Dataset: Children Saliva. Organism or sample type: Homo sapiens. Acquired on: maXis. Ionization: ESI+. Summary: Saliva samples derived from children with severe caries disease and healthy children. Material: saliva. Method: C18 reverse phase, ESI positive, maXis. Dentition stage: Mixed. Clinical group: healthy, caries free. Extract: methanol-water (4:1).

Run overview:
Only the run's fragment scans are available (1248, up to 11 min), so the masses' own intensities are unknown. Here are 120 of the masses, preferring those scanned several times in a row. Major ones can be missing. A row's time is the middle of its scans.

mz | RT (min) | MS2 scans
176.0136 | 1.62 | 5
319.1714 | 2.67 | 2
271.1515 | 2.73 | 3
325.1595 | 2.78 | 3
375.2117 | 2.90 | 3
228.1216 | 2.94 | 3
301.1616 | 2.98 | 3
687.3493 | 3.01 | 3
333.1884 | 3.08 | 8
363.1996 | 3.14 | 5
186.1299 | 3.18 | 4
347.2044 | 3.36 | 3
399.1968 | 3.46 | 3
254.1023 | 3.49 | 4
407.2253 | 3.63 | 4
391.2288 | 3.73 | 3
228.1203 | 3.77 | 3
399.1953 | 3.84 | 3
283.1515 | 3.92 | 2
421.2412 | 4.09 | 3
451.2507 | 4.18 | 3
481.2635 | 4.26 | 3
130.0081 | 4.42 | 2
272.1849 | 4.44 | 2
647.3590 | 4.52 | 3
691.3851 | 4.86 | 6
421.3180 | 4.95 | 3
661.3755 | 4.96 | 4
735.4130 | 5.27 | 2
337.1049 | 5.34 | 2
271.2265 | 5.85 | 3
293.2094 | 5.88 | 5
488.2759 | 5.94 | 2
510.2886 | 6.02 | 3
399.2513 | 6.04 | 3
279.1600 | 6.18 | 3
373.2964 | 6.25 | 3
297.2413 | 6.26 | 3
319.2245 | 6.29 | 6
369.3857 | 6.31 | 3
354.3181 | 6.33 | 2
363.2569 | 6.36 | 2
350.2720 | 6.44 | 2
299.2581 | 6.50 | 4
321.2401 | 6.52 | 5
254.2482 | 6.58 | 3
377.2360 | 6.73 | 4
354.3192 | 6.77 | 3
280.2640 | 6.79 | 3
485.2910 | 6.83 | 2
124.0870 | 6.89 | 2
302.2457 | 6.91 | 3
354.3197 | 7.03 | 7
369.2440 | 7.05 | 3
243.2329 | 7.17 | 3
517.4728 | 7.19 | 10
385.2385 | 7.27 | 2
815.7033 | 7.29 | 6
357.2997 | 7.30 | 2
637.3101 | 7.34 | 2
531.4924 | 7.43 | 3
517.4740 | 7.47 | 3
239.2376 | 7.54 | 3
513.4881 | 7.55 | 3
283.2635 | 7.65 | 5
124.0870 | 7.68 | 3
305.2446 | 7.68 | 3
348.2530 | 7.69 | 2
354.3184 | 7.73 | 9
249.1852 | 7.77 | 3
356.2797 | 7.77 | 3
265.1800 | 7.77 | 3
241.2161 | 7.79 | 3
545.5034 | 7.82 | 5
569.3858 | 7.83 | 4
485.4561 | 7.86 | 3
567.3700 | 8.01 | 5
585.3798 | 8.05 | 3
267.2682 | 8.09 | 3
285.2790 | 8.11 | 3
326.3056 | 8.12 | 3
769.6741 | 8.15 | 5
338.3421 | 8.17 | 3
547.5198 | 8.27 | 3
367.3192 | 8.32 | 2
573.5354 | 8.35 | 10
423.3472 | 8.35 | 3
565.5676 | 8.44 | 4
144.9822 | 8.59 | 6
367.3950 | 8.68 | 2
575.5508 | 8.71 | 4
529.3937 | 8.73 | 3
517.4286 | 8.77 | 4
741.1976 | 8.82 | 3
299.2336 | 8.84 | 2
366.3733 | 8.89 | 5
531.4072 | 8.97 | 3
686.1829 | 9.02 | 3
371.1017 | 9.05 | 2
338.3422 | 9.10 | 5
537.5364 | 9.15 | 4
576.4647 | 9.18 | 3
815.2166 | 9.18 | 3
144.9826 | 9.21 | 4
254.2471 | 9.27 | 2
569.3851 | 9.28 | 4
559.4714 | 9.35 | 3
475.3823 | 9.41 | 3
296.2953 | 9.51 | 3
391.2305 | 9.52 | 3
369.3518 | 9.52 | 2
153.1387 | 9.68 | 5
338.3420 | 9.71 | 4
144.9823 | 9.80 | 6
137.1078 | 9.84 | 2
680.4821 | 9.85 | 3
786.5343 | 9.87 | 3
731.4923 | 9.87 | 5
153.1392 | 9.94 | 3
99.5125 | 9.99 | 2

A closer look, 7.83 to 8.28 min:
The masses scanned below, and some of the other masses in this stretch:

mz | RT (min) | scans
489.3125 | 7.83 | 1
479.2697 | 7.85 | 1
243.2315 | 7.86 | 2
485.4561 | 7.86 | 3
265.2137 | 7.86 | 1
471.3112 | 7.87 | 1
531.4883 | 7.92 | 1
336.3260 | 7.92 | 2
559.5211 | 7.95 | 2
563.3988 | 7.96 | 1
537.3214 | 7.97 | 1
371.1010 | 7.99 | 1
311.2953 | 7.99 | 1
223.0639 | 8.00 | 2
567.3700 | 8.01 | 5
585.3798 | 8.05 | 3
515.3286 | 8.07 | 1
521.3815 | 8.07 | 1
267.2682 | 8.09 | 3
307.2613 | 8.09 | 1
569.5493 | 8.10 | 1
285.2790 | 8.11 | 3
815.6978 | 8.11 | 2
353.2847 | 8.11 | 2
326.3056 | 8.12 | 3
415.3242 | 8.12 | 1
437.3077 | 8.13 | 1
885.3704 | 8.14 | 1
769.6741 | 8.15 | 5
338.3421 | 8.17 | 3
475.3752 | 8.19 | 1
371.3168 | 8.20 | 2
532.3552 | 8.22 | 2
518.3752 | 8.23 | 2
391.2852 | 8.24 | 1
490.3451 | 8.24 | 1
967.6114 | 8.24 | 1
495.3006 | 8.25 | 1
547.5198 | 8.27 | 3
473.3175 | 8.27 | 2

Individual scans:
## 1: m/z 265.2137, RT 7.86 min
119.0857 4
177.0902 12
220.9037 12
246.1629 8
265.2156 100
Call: Composition C15H30NaO2+; not identified further. This ion alone may not settle the call.

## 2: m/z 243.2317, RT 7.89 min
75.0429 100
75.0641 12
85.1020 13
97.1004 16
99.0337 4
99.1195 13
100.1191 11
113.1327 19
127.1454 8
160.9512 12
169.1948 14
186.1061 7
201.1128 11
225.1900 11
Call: Ion C15H31O2+, likely [M+H]+ of C15H30O2; structure open. A better scan would help confirm this. (p = 0.79).
Structure candidates for C15H30O2 [M+H]+, most likely first:
Dodecyl propionate, CCCCCCCCCCCCOC(=O)CC: 0.20
10-methylundecyl propanoate, CCC(=O)OCCCCCCCCCC(C)C: 0.03
something else: 0.77
Peak formulas, by exact mass:
169.1948 = C12H25+ (C3H6O2 lost)
113.1327 = C8H17+ (C7H14O2 lost)
97.1004 = C7H13+ (C8H18O2 lost)
85.1020 = C6H13+ (C9H18O2 lost)
75.0429 = C3H7O2+ (C12H24 lost)

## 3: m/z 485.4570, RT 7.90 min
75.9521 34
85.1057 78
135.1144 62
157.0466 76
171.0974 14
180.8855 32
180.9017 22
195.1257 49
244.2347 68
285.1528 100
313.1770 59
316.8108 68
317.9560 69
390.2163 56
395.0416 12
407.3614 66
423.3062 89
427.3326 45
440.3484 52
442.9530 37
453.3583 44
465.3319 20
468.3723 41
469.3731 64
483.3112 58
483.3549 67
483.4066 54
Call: Appears at about the same time as scan 2, and the two masses fit one molecule, C15H30O2, as [M+H]+ there and [2M+H]+ here. That would make the ion C30H61O4+.

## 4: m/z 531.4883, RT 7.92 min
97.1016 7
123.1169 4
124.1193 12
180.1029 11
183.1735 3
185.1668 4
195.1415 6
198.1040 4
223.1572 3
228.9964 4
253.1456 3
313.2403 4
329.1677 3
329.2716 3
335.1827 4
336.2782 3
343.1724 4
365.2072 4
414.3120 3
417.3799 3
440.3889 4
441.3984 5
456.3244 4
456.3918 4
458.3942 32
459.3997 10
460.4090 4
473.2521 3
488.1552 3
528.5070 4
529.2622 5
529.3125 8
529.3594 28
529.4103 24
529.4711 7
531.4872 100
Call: Fragments with one fitting formula: 123.1169 C9H15+, 97.1016 C7H13+. No confident formula. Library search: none.

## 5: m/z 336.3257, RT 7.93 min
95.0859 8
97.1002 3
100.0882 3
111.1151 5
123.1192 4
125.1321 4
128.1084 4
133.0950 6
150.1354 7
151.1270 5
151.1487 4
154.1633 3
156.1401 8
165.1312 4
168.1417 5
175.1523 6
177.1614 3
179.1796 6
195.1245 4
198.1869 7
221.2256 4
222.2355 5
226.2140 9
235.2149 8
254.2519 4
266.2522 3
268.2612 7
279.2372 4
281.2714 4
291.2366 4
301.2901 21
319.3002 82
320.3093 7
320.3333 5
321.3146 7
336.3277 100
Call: Composition C22H42NO+; not identified further. (p = 0.95).
Peak formulas, by exact mass:
336.3277 = C22H42NO+ precursor
319.3002 = C22H39O+ (NH3 lost)
301.2901 = C22H37+ (H2O + NH3 lost)
221.2256 = C16H29+ (C6H13NO lost)
179.1796 = C13H23+ (C9H19NO lost)
151.1487 = C11H19+ (C11H23NO lost)
125.1321 = C9H17+
97.1002 = C7H13+
95.0859 = C7H11+

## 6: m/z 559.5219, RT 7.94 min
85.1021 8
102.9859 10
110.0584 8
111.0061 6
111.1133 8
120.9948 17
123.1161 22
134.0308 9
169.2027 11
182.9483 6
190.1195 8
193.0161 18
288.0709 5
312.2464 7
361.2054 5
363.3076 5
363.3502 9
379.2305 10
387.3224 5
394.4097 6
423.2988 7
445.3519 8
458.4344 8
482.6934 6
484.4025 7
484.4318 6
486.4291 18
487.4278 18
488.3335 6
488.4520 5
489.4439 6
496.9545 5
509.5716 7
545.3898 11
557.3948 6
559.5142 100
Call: Fragments with one fitting formula: 123.1161 C9H15+, 85.1021 C6H13+. No confident formula. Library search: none.

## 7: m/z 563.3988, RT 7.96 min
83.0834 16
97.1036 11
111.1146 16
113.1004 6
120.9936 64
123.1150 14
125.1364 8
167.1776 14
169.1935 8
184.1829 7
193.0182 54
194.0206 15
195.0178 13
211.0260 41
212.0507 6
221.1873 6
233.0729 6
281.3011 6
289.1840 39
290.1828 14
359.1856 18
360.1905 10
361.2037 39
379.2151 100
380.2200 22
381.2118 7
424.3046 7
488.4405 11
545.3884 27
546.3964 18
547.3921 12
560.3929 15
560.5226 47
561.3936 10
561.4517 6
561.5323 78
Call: Best ion formula, uncertain: C33H55O7+. A better scan would help confirm this. Much of the strong signal is not assigned to this ion.

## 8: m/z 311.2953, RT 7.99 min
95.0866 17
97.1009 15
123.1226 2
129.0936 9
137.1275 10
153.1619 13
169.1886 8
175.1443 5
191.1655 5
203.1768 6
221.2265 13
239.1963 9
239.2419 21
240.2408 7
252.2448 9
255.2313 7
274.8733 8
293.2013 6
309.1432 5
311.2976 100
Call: Precursor loses C4H8 to 255.2313. Fragments with one fitting formula: 97.1009 C7H13+. No confident formula. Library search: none.

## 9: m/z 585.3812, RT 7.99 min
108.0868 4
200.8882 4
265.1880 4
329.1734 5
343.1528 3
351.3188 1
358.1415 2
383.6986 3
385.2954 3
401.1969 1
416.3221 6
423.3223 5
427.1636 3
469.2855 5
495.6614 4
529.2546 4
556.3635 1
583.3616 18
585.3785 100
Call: Best ion formula, uncertain: C30H58NaO7S+. This ion alone may not settle the call.

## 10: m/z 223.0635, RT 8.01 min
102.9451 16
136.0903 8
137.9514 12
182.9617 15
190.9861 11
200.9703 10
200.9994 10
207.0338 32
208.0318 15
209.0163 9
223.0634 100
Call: Reads as siloxane background ion. A better scan would help confirm this. (p = 0.93)

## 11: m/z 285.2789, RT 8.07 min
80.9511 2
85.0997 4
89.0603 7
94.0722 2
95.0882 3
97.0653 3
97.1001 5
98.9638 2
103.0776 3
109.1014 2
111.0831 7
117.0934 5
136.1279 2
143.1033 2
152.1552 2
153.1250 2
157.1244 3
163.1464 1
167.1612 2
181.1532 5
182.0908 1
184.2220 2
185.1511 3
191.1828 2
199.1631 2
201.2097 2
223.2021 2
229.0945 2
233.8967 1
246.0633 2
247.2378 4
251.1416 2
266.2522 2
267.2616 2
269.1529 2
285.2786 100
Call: Composition C18H37O2+; not identified further.

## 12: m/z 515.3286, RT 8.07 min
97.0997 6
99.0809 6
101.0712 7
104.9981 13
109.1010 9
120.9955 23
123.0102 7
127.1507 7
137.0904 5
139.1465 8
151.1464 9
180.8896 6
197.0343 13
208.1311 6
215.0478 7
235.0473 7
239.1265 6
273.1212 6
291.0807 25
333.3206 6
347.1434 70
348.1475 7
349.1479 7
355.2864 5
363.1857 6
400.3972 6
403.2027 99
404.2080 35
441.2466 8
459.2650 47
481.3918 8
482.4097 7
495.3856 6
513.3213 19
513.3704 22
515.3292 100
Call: Best ion formula, uncertain: C31H48O4P+. A better scan would help confirm this.

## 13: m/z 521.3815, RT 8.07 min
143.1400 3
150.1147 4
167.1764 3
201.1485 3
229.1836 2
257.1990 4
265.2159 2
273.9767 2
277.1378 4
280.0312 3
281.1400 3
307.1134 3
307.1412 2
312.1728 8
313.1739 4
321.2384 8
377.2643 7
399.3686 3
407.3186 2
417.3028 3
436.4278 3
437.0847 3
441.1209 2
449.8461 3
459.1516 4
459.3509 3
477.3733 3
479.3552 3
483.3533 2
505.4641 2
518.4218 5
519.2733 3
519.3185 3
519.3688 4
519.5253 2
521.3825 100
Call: Best ion formula, uncertain: C29H54NaO6+.

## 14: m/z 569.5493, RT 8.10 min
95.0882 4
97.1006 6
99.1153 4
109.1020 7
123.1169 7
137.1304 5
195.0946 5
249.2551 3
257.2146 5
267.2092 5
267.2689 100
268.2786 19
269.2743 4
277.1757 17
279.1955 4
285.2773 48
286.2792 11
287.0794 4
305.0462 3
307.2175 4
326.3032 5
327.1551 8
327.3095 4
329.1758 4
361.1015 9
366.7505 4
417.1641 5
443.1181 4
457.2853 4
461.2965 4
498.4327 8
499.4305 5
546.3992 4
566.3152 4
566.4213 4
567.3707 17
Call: Composition C36H73O4+; not identified further. (p = 0.97).
Peak formulas, by exact mass:
285.2773 = C18H37O2+
267.2689 = C18H35O+
123.1169 = C9H15+
109.1020 = C8H13+
97.1006 = C7H13+

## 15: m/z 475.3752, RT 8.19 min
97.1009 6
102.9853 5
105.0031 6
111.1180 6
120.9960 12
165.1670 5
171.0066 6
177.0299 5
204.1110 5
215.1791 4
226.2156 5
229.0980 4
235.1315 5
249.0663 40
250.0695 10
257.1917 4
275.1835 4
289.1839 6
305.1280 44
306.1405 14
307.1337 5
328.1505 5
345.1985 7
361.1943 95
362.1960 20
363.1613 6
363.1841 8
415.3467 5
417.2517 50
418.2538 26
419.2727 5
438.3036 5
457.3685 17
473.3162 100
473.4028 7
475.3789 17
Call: Best ion formula, uncertain: C30H51O4+. A better scan would help confirm this. Much of the strong signal is not assigned to this ion.

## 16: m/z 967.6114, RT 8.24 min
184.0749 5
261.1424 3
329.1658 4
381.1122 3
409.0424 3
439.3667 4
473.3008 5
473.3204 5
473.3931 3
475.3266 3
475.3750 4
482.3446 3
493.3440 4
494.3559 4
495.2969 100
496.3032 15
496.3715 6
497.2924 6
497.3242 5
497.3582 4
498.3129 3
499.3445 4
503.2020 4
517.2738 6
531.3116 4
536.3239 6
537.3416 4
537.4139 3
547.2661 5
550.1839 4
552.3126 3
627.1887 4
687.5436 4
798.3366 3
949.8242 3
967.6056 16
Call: Ion C58H90NaO6P2+, likely [2M+Na]+ of C29H45O3P; structure open. This ion alone may not settle the call. (p = 0.87)

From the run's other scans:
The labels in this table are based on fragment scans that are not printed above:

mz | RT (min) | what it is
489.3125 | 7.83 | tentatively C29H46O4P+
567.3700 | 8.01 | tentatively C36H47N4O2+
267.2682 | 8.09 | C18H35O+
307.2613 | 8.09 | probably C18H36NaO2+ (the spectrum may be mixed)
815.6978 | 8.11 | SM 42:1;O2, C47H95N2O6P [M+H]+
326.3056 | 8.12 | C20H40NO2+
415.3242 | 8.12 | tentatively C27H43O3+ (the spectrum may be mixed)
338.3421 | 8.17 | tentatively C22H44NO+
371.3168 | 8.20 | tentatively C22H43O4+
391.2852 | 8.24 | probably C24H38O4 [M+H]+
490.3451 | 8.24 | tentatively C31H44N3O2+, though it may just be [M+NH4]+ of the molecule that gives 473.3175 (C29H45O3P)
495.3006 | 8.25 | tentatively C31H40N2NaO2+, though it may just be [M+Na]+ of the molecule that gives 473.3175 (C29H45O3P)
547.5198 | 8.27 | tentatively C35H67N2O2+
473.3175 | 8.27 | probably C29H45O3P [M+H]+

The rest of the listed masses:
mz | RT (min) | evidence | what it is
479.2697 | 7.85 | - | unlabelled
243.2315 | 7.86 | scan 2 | probably C15H30O2 [M+H]+
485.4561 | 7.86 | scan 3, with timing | probably [2M+H]+ of the molecule that gives 243.2315 (C15H30O2)
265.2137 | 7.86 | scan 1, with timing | probably [M+Na]+ of the molecule that gives 243.2315 (C15H30O2)
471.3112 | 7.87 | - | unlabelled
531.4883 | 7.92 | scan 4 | unlabelled
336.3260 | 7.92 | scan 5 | C22H42NO+
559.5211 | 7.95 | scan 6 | unlabelled
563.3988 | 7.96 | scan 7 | tentatively C33H55O7+ (the spectrum may be mixed)
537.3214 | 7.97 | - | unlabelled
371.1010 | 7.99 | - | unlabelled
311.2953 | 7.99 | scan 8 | unlabelled
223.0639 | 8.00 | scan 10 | probably a siloxane background ion
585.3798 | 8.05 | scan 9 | tentatively C30H58NaO7S+
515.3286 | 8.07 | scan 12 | tentatively C31H48O4P+
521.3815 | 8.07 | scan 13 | tentatively C29H54NaO6+
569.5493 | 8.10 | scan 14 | C36H73O4+
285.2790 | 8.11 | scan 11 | probably C18H37O2+
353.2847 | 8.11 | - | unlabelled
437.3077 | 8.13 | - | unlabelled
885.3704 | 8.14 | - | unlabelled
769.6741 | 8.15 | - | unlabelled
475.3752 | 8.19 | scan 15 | tentatively C30H51O4+ (the spectrum may be mixed)
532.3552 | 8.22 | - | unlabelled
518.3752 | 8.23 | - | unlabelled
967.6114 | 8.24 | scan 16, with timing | probably [2M+Na]+ of the molecule that gives 473.3175 (C29H45O3P)

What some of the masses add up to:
- At 7.86 min, 3 masses probably come from one molecule, C15H30O2: 243.2315 [M+H]+, 265.2137 [M+Na]+ and 485.4561 [2M+H]+.
- At 8.27 min, 2 masses probably come from one molecule, C29H45O3P: 473.3175 [M+H]+ and 967.6114 [2M+Na]+.